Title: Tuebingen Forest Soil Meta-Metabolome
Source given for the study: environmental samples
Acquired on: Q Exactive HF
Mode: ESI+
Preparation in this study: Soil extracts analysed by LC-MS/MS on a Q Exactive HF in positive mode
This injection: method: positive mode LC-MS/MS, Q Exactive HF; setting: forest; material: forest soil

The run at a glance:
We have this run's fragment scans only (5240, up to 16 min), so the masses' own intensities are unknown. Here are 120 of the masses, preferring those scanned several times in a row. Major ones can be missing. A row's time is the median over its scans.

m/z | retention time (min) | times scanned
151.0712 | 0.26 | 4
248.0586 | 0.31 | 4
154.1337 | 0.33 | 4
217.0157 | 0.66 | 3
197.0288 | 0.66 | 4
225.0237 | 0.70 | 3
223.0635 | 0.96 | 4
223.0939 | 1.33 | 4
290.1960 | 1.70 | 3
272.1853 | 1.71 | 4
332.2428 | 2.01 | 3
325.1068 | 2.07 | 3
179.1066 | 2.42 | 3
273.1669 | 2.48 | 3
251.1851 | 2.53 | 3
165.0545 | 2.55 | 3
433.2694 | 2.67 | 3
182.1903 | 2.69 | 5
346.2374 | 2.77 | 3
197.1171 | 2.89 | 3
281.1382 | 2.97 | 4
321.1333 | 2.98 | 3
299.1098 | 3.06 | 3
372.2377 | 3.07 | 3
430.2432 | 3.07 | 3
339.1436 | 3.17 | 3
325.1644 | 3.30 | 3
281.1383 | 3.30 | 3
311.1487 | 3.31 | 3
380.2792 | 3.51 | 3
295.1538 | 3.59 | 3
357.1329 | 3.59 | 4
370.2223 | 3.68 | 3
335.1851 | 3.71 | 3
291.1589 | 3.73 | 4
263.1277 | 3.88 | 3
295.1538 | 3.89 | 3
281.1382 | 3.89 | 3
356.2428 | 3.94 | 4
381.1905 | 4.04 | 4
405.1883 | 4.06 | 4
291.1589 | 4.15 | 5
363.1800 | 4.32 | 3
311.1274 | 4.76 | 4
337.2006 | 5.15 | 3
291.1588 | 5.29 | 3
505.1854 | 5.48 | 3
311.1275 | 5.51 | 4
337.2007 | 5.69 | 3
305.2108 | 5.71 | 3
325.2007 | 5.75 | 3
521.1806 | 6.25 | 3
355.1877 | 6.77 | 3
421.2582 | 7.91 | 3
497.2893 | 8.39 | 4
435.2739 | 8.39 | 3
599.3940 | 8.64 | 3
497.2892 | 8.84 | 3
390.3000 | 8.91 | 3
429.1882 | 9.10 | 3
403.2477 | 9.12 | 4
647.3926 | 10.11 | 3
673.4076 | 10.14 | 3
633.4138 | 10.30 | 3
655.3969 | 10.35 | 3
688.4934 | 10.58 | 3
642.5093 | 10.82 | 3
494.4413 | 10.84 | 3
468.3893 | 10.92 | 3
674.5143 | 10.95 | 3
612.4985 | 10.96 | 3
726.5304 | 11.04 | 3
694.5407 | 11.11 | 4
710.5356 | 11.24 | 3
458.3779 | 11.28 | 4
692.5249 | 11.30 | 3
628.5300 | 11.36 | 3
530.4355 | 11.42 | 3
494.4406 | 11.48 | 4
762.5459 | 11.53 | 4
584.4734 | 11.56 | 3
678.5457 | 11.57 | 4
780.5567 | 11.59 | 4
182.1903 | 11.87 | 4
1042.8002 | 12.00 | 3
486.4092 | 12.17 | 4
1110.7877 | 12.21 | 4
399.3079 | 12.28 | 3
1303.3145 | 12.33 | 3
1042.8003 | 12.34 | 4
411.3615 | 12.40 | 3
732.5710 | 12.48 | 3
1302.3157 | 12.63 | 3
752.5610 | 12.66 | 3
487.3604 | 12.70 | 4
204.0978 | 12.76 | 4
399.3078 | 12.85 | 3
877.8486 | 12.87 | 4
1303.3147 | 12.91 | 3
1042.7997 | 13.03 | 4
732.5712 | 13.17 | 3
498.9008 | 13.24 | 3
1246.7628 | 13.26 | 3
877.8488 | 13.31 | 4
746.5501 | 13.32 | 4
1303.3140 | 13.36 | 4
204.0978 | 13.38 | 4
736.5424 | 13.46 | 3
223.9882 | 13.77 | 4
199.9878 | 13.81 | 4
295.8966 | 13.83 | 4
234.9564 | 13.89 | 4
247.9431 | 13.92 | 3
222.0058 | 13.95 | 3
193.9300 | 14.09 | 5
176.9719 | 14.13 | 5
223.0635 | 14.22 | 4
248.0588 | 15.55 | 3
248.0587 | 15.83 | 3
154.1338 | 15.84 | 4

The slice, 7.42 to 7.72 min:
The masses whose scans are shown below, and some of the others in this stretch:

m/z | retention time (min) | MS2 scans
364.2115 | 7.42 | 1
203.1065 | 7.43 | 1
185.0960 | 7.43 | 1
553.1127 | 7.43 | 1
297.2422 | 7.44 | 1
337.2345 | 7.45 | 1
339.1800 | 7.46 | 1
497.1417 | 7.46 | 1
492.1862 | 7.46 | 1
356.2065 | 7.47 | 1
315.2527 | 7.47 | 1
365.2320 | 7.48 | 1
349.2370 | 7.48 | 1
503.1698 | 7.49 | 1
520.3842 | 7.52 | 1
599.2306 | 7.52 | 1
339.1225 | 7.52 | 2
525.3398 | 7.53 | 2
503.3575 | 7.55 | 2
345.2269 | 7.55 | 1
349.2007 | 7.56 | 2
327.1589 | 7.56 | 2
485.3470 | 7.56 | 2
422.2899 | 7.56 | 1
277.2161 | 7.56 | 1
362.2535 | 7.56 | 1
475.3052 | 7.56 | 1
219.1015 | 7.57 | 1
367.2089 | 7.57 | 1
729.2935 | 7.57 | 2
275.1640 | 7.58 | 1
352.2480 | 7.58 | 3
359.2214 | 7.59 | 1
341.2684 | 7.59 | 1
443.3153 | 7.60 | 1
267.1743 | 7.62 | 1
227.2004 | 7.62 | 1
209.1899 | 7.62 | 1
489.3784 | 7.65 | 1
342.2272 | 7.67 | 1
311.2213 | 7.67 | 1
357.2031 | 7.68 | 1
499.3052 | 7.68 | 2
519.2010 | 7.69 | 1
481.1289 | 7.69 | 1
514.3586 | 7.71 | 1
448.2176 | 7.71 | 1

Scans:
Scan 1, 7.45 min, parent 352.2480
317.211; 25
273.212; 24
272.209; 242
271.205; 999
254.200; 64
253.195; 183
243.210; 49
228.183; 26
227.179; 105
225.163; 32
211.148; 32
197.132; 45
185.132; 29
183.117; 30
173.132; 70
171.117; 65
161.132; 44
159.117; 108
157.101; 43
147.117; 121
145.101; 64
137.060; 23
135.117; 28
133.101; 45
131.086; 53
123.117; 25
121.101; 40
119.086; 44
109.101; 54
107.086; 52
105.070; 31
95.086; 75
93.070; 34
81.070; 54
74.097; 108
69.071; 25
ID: Likely formula C20H30O4 ([M+NH4]+, ion C20H34NO4+). Confidence 0.94.
Fragment ions:
271.205 = C19H27O+
253.195 = C19H25+
243.210 = C18H27+
227.179 = C17H23+
161.132 = C12H17+
119.086 = C9H11+
109.101 = C8H13+
107.086 = C8H11+
95.086 = C7H11+
81.070 = C6H9+
Candidates for C20H30O4 [M+NH4]+, with the chance of each:
CC12CCC3(C1)C(=O)CC1C(C)(C(=O)O)CCCC1(C)C3C(O)C2: 0.06
CC12CCOC1C1C(=O)CC3C(C)(C(=O)O)CCCC3(C)C1CC2: 0.05
other: 0.89

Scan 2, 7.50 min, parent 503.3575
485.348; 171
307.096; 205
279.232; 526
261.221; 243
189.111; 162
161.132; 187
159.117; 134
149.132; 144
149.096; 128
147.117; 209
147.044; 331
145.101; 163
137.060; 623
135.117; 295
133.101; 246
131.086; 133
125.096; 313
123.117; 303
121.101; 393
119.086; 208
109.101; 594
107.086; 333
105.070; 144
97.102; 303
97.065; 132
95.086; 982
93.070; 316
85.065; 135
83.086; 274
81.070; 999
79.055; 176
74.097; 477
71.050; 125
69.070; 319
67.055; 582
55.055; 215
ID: The ion is C27H51O8+. Another ion of the same compound would help confirm this. Confidence 0.92.
Fragment ions:
485.348 = C27H49O7+ (H2O lost)
279.232 = C18H31O2+
261.221 = C18H29O+
189.111 = C9H17O4+
161.132 = C12H17+
149.132 = C11H17+
147.044 = C9H7O2+
137.060 = C8H9O2+
125.096 = C8H13O+
123.117 = C9H15+
119.086 = C9H11+
109.101 = C8H13+
107.086 = C8H11+
105.070 = C8H9+
97.102 = C7H13+
97.065 = C6H9O+
95.086 = C7H11+
93.070 = C7H9+
85.065 = C5H9O+
83.086 = C6H11+
81.070 = C6H9+
79.055 = C6H7+
71.050 = C4H7O+
69.070 = C5H9+
67.055 = C5H7+
55.055 = C4H7+

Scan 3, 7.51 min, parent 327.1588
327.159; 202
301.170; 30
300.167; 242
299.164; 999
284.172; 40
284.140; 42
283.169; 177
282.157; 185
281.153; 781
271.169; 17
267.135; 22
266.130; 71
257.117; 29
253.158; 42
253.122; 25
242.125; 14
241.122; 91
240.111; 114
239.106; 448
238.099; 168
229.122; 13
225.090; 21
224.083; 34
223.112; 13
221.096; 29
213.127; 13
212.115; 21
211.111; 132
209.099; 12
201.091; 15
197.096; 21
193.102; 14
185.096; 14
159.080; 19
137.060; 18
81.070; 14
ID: The ion is C20H23O4+. Confidence 1.00.
Fragment ions:
327.159 = C20H23O4+ (precursor)
299.164 = C19H23O3+ (CO lost)
283.169 = C19H23O2+ (CO2 lost)
281.153 = C19H21O2+ (CH2O2 lost)
253.158 = C18H21O+ (C2H2O3 lost)
241.122 = C16H17O2+ (C4H6O2 lost)
239.106 = C16H15O2+ (C4H8O2 lost)
238.099 = C16H14O2+•
211.111 = C15H15O+
Candidates for C20H22O4 [M+H]+, with the chance of each:
triptonolide, CC(C)c1ccc2c(c1O)C(=O)CC1C3=C(CCC21C)C(=O)OC3: 0.24
CC(C)C1=CC2=CC3OC(=O)C4(C)CCC=C(C2=C(O)C1=O)C34C: 0.11
CC(C)c1cc2c(cc1O)C1(C)CCCC3(C)C(=O)OC(=C31)C2=O: 0.09
Triptoquinonide, CC(C)C1=CC(=O)C2=C(CCC3C4=C(CCC23C)C(=O)OC4)C1=O: 0.05
other: 0.51

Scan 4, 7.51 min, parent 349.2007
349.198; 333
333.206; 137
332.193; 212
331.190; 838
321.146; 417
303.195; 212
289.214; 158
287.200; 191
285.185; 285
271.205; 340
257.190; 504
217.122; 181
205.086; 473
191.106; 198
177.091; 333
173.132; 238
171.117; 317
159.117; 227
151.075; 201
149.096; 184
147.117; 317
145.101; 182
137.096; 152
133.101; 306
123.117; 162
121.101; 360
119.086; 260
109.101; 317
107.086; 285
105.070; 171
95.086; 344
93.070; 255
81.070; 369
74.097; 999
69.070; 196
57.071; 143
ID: Likely formula C20H28O5 ([M+H]+, ion C20H29O5+). Confidence 0.92.
Fragment ions:
349.198 = C20H29O5+ (precursor)
331.190 = C20H27O4+ (H2O lost)
303.195 = C19H27O3+ (CH2O2 lost)
287.200 = C19H27O2+ (CH2O3 lost)
285.185 = C19H25O2+ (CH2O2 + H2O lost)
257.190 = C18H25O+ (C2H4O4 lost)
217.122 = C14H17O2+
205.086 = C12H13O3+
191.106 = C12H15O2+
177.091 = C11H13O2+
151.075 = C9H11O2+
137.096 = C9H13O+
123.117 = C9H15+
119.086 = C9H11+
109.101 = C8H13+
107.086 = C8H11+
105.070 = C8H9+
95.086 = C7H11+
93.070 = C7H9+
81.070 = C6H9+
69.070 = C5H9+
57.071 = C4H9+
Candidates for C20H28O5 [M+H]+, with the chance of each:
Gibberellin A53, C=C1CC23CC1(O)CCC2C1(C)CCCC(C)(C(=O)O)C1C3C(=O)O: 0.09
Gibberellin A14, C=C1CC23CC1CCC2C1(C)CCC(O)C(C)(C(=O)O)C1C3C(=O)O: 0.06
Sordaricin B, CC(C)C1=CC2CC3(C(=O)O)C4CCC(C)C4CC2(CO)C13C(=O)O: 0.04
other: 0.81

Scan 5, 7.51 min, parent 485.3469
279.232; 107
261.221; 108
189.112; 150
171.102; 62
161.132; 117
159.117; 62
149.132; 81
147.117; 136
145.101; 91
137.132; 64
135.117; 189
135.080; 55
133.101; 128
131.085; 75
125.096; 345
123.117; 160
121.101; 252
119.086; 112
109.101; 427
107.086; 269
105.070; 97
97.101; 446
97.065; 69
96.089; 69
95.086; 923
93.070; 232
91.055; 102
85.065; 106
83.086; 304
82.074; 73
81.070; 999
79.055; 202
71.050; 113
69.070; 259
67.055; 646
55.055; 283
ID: Fragments with one fitting formula: 171.102 C9H15O3+, 161.132 C12H17+, 149.132 C11H17+, 137.132 C10H17+, 135.080 C9H11O+, 125.096 C8H13O+, 123.117 C9H15+, 119.086 C9H11+, 109.101 C8H13+, 107.086 C8H11+, 105.070 C8H9+, 97.101 C7H13+, 97.065 C6H9O+, 95.086 C7H11+, 93.070 C7H9+, 91.055 C7H7+, 85.065 C5H9O+, 83.086 C6H11+, 81.070 C6H9+, 79.055 C6H7+. No formula scored well. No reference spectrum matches.

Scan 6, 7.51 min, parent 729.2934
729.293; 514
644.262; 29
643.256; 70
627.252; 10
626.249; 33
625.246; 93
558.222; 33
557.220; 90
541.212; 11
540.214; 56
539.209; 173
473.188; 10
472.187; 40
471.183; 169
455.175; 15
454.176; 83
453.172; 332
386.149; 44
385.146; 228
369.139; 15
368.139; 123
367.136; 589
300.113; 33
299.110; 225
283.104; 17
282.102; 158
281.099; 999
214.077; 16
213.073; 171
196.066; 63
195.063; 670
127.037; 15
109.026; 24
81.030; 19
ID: Likely formula C32H50O17 ([M+Na]+, ion C32H50NaO17+). Confidence 0.99. Class: Carboxylic acids and derivatives.
Fragment ions:
729.293 = C32H50NaO17+ (precursor)
643.256 = C28H44NaO15+ (C4H6O2 lost)
625.246 = C28H42NaO14+
557.220 = C24H38NaO13+
539.209 = C24H36NaO12+
471.183 = C20H32NaO11+
453.172 = C20H30NaO10+
385.146 = C16H26NaO9+
367.136 = C16H24NaO8+
299.110 = C12H20NaO7+
281.099 = C12H18NaO6+
213.073 = C8H14NaO5+
195.063 = C8H12NaO4+
Candidates for C32H50O17 [M+Na]+, with the chance of each:
CC(O)CC(=O)OC(C)CC(=O)OC(C)CC(=O)OC(C)CC(=O)OC(C)CC(=O)OC(C)CC(=O)OC(C)CC(=O)OC(C)CC(=O)O (in silico): 0.23
other: 0.77

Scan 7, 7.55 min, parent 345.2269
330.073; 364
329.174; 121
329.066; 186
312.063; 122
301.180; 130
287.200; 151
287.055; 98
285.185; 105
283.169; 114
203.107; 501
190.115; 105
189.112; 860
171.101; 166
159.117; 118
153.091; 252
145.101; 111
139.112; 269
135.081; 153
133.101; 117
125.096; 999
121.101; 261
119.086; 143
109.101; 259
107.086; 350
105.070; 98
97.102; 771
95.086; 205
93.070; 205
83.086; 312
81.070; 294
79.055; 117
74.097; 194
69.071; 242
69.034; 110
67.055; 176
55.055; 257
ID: Likely formula C18H32O6 ([M+H]+, ion C18H33O6+). Confidence 0.91.
Fragment ions:
189.112 = C9H17O4+
171.101 = C9H15O3+
153.091 = C9H13O2+
139.112 = C9H15O+
135.081 = C9H11O+
125.096 = C8H13O+
119.086 = C9H11+
109.101 = C8H13+
107.086 = C8H11+
105.070 = C8H9+
97.102 = C7H13+
95.086 = C7H11+
93.070 = C7H9+
83.086 = C6H11+
81.070 = C6H9+
79.055 = C6H7+
69.071 = C5H9+
69.034 = C4H5O+
67.055 = C5H7+
55.055 = C4H7+

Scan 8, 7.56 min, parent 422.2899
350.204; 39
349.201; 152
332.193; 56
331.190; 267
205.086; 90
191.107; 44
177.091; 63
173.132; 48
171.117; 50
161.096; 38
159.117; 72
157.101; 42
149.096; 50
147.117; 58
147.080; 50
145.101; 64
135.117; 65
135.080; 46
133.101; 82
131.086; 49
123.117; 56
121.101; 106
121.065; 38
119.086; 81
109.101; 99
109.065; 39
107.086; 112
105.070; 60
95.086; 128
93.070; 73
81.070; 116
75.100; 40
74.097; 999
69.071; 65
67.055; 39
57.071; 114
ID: Tentative composition C24H40NO5+. Confidence 0.79.
Fragment ions:
349.201 = C20H29O5+ (C4H11N lost)
205.086 = C12H13O3+
191.107 = C12H15O2+
177.091 = C11H13O2+
135.080 = C9H11O+
123.117 = C9H15+
119.086 = C9H11+
109.101 = C8H13+
107.086 = C8H11+
105.070 = C8H9+
95.086 = C7H11+
93.070 = C7H9+
81.070 = C6H9+
69.071 = C5H9+
57.071 = C4H9+

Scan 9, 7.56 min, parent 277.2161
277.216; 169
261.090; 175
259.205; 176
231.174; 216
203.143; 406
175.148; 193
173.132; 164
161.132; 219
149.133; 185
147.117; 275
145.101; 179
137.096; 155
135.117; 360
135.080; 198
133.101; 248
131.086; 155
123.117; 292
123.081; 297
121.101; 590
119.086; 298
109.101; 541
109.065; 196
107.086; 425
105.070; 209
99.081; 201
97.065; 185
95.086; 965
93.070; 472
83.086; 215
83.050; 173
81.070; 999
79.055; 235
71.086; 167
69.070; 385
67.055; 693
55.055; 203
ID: The ion is C18H29O2+. Confidence 1.00. Class: Fatty Acyls.
Fragment ions:
277.216 = C18H29O2+ (precursor)
259.205 = C18H27O+ (H2O lost)
231.174 = C16H23O+ (C2H6O lost)
203.143 = C14H19O+ (C4H10O lost)
175.148 = C13H19+
161.132 = C12H17+
149.133 = C11H17+
137.096 = C9H13O+
135.080 = C9H11O+
123.117 = C9H15+
123.081 = C8H11O+
119.086 = C9H11+
109.101 = C8H13+
109.065 = C7H9O+
107.086 = C8H11+
105.070 = C8H9+
99.081 = C6H11O+
97.065 = C6H9O+
95.086 = C7H11+
93.070 = C7H9+
83.086 = C6H11+
83.050 = C5H7O+
81.070 = C6H9+
79.055 = C6H7+
71.086 = C5H11+
69.070 = C5H9+
67.055 = C5H7+
55.055 = C4H7+

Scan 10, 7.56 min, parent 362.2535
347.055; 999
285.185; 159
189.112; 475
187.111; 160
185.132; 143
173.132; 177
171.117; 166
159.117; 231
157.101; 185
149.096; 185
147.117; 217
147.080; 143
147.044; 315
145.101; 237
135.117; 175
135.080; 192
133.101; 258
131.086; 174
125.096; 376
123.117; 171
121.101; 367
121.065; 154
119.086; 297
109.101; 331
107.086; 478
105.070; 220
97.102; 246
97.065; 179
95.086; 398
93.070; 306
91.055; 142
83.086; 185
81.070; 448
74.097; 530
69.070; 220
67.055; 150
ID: Elutes with scan 7, and together they fit one molecule, C18H32O6, as [M+H]+ there and [M+NH4]+ here. The ion is then C18H36NO6+.
Fragment ions:
189.112 = C9H17O4+
187.111 = C13H15O+
185.132 = C14H17+
147.044 = C9H7O2+
135.080 = C9H11O+
125.096 = C8H13O+
123.117 = C9H15+
121.065 = C8H9O+
119.086 = C9H11+
109.101 = C8H13+
107.086 = C8H11+
105.070 = C8H9+
97.102 = C7H13+
97.065 = C6H9O+
95.086 = C7H11+
93.070 = C7H9+
91.055 = C7H7+
83.086 = C6H11+
81.070 = C6H9+
69.070 = C5H9+
67.055 = C5H7+

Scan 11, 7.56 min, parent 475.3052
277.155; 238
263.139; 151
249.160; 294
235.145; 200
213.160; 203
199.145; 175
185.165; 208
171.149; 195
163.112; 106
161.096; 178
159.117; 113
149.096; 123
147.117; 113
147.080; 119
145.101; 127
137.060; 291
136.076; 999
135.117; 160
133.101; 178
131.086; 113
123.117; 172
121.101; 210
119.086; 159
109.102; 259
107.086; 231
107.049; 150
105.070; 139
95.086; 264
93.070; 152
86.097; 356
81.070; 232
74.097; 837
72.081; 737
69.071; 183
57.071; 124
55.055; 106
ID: Fragments with one fitting formula: 171.149 C9H19N2O+, 163.112 C11H15O+, 137.060 C8H9O2+, 136.076 C8H10NO+, 123.117 C9H15+, 119.086 C9H11+, 109.102 C8H13+, 107.086 C8H11+, 107.049 C7H7O+, 105.070 C8H9+, 95.086 C7H11+, 93.070 C7H9+, 86.097 C5H12N+, 81.070 C6H9+. No formula scored well. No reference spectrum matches.

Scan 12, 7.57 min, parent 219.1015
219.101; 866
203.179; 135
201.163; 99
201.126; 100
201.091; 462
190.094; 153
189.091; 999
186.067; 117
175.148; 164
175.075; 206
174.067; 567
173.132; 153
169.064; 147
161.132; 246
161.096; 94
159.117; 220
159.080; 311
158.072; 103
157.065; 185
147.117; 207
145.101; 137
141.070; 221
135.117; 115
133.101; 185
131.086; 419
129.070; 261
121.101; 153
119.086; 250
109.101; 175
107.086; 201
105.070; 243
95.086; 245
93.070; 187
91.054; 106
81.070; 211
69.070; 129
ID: The ion is C13H15O3+. Confidence 1.00.
Fragment ions:
219.101 = C13H15O3+ (precursor)
201.091 = C13H13O2+ (H2O lost)
189.091 = C12H13O2+ (CH2O lost)
186.067 = C12H10O2+•
175.075 = C11H11O2+ (C2H4O lost)
174.067 = C11H10O2+•
169.064 = C12H9O+
161.096 = C11H13O+ (C2H2O2 lost)
159.080 = C11H11O+ (C2H4O2 lost)
158.072 = C11H10O+•
157.065 = C11H9O+ (C2H6O2 lost)
141.070 = C11H9+ (C2H6O3 lost)
129.070 = C10H9+ (C3H6O3 lost)
119.086 = C9H11+
107.086 = C8H11+
105.070 = C8H9+
95.086 = C7H11+
93.070 = C7H9+
91.054 = C7H7+
81.070 = C6H9+
69.070 = C5H9+

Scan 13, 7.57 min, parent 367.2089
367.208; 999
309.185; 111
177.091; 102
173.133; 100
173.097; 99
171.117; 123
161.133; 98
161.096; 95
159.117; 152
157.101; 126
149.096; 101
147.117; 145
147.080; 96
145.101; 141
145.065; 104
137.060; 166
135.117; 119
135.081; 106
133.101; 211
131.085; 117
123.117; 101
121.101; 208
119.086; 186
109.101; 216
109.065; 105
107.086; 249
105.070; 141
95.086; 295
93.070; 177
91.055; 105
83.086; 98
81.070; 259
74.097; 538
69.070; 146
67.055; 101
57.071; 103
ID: Likely formula C18H32O6 ([M+Na]+, ion C18H32NaO6+). Another ion of the same compound would help confirm this. Confidence 0.85.
Fragment ions:
367.208 = C18H32NaO6+ (precursor)
177.091 = C11H13O2+
173.097 = C12H13O+
161.133 = C12H17+
161.096 = C11H13O+
145.065 = C10H9O+
137.060 = C8H9O2+
135.081 = C9H11O+
123.117 = C9H15+
119.086 = C9H11+
109.101 = C8H13+
109.065 = C7H9O+
107.086 = C8H11+
105.070 = C8H9+
95.086 = C7H11+
93.070 = C7H9+
91.055 = C7H7+
83.086 = C6H11+
81.070 = C6H9+
69.070 = C5H9+
67.055 = C5H7+
57.071 = C4H9+

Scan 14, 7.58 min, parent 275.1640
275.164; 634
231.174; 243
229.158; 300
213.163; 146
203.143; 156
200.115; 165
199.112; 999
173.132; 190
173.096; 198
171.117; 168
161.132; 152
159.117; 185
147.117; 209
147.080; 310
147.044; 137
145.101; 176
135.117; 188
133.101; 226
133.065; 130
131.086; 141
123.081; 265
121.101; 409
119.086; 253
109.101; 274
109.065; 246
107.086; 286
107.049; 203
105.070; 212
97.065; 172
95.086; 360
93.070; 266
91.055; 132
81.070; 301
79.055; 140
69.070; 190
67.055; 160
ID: Likely formula C17H22O3 ([M+H]+, ion C17H23O3+). Confidence 0.94.
Fragment ions:
275.164 = C17H23O3+ (precursor)
231.174 = C16H23O+ (CO2 lost)
229.158 = C16H21O+ (CH2O2 lost)
213.163 = C16H21+ (CH2O3 lost)
203.143 = C14H19O+ (C3H4O2 lost)
199.112 = C14H15O+ (C3H8O2 lost)
173.096 = C12H13O+
161.132 = C12H17+
147.044 = C9H7O2+
133.065 = C9H9O+
123.081 = C8H11O+
119.086 = C9H11+
109.101 = C8H13+
109.065 = C7H9O+
107.086 = C8H11+
107.049 = C7H7O+
105.070 = C8H9+
97.065 = C6H9O+
95.086 = C7H11+
93.070 = C7H9+
91.055 = C7H7+
81.070 = C6H9+
79.055 = C6H7+
69.070 = C5H9+
67.055 = C5H7+
Candidates for C17H22O3 [M+H]+, with the chance of each:
Podocarpic acid, CC1(C(=O)O)CCCC2(C)c3cc(O)ccc3CCC12: 0.23
13-Hydroxy-8,11,13-podocarpatrien-18-oic acid, CC1(C(=O)O)CCCC2(C)c3ccc(O)cc3CCC12: 0.04
other: 0.73

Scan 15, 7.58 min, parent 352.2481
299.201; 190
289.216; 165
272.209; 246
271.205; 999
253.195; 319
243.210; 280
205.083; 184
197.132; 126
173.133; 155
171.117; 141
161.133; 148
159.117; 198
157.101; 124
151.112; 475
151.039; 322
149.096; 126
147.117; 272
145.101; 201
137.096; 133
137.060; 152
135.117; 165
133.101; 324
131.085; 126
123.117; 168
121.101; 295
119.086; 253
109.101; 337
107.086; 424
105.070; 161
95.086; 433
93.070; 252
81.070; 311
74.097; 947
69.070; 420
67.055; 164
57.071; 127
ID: The ion is C20H34NO4+. Confidence 1.00.
Fragment ions:
299.201 = C20H27O2+ (2 H2O + NH3 lost)
289.216 = C19H29O2+ (CH5NO2 lost)
271.205 = C19H27O+
253.195 = C19H25+
243.210 = C18H27+
161.133 = C12H17+
151.112 = C10H15O+
151.039 = C8H7O3+
137.096 = C9H13O+
137.060 = C8H9O2+
123.117 = C9H15+
119.086 = C9H11+
109.101 = C8H13+
107.086 = C8H11+
105.070 = C8H9+
95.086 = C7H11+
93.070 = C7H9+
81.070 = C6H9+
69.070 = C5H9+
67.055 = C5H7+
57.071 = C4H9+

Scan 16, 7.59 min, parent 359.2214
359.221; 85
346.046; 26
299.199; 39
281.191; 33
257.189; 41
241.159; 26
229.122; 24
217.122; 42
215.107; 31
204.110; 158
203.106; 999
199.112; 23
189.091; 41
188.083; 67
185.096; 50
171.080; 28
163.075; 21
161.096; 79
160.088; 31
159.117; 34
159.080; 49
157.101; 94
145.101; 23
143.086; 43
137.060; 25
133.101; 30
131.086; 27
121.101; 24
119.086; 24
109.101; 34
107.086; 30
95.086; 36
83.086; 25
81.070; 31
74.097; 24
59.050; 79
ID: Likely formula C22H30O4 ([M+H]+, ion C22H31O4+). Confidence 0.84.
Fragment ions:
359.221 = C22H31O4+ (precursor)
217.122 = C14H17O2+
203.106 = C13H15O2+
189.091 = C12H13O2+
185.096 = C13H13O+
161.096 = C11H13O+
159.080 = C11H11O+
143.086 = C11H11+
59.050 = C3H7O+

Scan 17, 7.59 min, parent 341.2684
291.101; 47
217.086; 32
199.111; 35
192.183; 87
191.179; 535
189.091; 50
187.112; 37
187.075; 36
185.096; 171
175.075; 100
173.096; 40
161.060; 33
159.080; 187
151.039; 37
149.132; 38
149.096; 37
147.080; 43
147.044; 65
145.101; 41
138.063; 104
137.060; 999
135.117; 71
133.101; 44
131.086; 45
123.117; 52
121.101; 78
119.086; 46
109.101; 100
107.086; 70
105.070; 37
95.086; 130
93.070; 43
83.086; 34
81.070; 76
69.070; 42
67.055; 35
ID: Likely formula C20H36O4 ([M+H]+, ion C20H37O4+). Confidence 0.92.
Fragment ions:
191.179 = C14H23+
159.080 = C11H11O+
137.060 = C8H9O2+
123.117 = C9H15+
119.086 = C9H11+
109.101 = C8H13+
107.086 = C8H11+
95.086 = C7H11+
93.070 = C7H9+
81.070 = C6H9+
69.070 = C5H9+

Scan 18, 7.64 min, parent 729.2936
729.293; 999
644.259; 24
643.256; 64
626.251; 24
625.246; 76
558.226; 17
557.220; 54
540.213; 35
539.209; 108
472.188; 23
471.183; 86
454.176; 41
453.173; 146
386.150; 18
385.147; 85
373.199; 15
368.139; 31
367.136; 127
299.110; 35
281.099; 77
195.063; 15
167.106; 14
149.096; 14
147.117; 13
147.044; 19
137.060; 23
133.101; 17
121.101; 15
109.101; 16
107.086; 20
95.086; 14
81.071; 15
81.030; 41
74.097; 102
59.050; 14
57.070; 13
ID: Likely formula C32H50O17 ([M+Na]+, ion C32H50NaO17+). Confidence 0.90.
Fragment ions:
729.293 = C32H50NaO17+ (precursor)
625.246 = C28H42NaO14+
557.220 = C24H38NaO13+
539.209 = C24H36NaO12+
471.183 = C20H32NaO11+
453.173 = C20H30NaO10+
385.147 = C16H26NaO9+
373.199 = C20H30NaO5+
367.136 = C16H24NaO8+
299.110 = C12H20NaO7+
281.099 = C12H18NaO6+
195.063 = C8H12NaO4+
167.106 = C10H15O2+
147.044 = C9H7O2+
137.060 = C8H9O2+
109.101 = C8H13+
107.086 = C8H11+
95.086 = C7H11+
81.071 = C6H9+
59.050 = C3H7O+
57.070 = C4H9+
Candidates for C32H50O17 [M+Na]+, with the chance of each:
CC(O)CC(=O)OC(C)CC(=O)OC(C)CC(=O)OC(C)CC(=O)OC(C)CC(=O)OC(C)CC(=O)OC(C)CC(=O)OC(C)CC(=O)O (in silico): 0.22
other: 0.78

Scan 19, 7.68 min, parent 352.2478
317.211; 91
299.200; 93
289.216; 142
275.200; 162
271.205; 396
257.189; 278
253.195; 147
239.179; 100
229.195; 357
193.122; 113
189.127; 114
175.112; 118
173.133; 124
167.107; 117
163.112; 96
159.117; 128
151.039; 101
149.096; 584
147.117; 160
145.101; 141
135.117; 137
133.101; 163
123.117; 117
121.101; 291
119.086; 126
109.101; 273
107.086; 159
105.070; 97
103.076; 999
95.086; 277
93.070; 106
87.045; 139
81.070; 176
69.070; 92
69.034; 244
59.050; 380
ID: Likely formula C20H30O4 ([M+NH4]+, ion C20H34NO4+). Confidence 0.89.
Fragment ions:
317.211 = C20H29O3+ (H2O + NH3 lost)
289.216 = C19H29O2+ (CH5NO2 lost)
275.200 = C18H27O2+ (C2H7NO2 lost)
271.205 = C19H27O+
257.189 = C18H25O+
253.195 = C19H25+
239.179 = C18H23+
229.195 = C17H25+
193.122 = C12H17O2+
189.127 = C13H17O+
175.112 = C12H15O+
167.107 = C10H15O2+
163.112 = C11H15O+
151.039 = C8H7O3+
123.117 = C9H15+
119.086 = C9H11+
109.101 = C8H13+
107.086 = C8H11+
105.070 = C8H9+
103.076 = C5H11O2+
95.086 = C7H11+
93.070 = C7H9+
87.045 = C4H7O2+
81.070 = C6H9+
69.070 = C5H9+
69.034 = C4H5O+
59.050 = C3H7O+

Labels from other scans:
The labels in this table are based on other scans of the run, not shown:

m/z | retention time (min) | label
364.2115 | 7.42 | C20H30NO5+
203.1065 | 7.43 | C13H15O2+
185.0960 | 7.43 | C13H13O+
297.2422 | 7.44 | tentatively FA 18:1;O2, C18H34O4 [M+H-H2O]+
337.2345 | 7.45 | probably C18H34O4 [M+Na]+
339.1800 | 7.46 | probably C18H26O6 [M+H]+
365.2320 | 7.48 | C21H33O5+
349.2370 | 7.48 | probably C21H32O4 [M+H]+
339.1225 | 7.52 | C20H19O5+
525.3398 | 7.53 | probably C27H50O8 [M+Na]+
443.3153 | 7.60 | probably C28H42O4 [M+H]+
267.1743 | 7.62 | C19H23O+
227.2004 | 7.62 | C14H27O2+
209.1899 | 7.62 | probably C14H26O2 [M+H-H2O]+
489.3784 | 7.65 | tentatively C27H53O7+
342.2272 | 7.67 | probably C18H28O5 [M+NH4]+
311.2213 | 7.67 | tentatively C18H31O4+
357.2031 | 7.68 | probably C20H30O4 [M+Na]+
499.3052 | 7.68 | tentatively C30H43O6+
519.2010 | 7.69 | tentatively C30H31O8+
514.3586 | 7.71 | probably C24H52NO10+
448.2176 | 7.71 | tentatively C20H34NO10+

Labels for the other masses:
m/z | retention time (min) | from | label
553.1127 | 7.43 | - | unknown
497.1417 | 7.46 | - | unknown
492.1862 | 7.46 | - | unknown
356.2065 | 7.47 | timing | probably [M+NH4]+ of the molecule that gives 339.1800 (C18H26O6)
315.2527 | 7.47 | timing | probably [M+H]+ of the molecule that gives 297.2422 (tentatively FA 18:1;O2)
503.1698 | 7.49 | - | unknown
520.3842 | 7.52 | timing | probably [M+NH4]+ of the molecule that gives 525.3398 (C27H50O8)
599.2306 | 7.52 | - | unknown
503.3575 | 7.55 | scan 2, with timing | probably [M+H]+ of the molecule that gives 525.3398 (C27H50O8)
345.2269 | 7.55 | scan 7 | probably C18H32O6 [M+H]+
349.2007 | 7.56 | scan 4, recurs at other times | probably C20H28O5 [M+H]+ (perhaps background, or a peak's tail)
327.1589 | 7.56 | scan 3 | C20H23O4+
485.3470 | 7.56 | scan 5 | unknown
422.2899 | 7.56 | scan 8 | tentatively C24H40NO5+
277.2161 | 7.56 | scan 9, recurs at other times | C18H29O2+ (perhaps background, or a peak's tail)
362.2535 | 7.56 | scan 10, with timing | probably [M+NH4]+ of the molecule that gives 345.2269 (C18H32O6)
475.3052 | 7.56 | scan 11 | unknown
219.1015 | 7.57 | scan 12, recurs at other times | C13H15O3+ (perhaps background, or a peak's tail)
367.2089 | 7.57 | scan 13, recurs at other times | probably C18H32O6 [M+Na]+ (perhaps background, or a peak's tail)
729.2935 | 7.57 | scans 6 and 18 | probably C32H50O17 [M+Na]+
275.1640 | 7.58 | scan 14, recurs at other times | probably C17H22O3 [M+H]+ (perhaps background, or a peak's tail)
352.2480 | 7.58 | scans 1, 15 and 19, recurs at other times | probably C20H30O4 [M+NH4]+ (perhaps background, or a peak's tail)
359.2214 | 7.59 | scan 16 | probably C22H30O4 [M+H]+
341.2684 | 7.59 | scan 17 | probably C20H36O4 [M+H]+
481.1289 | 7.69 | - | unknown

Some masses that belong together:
- At 7.44 min, 2 masses probably come from one molecule, tentatively FA 18:1;O2 (C18H34O4): 297.2422 [M+H-H2O]+ and 315.2527 [M+H]+.
- At 7.46 min, 2 masses probably come from one molecule, C18H26O6: 339.1800 [M+H]+ and 356.2065 [M+NH4]+.
- At 7.53 min, 3 masses probably come from one molecule, C27H50O8: 525.3398 [M+Na]+, 503.3575 [M+H]+ and 520.3842 [M+NH4]+.
- At 7.55 min, 2 masses probably come from one molecule, C18H32O6: 345.2269 [M+H]+ and 362.2535 [M+NH4]+.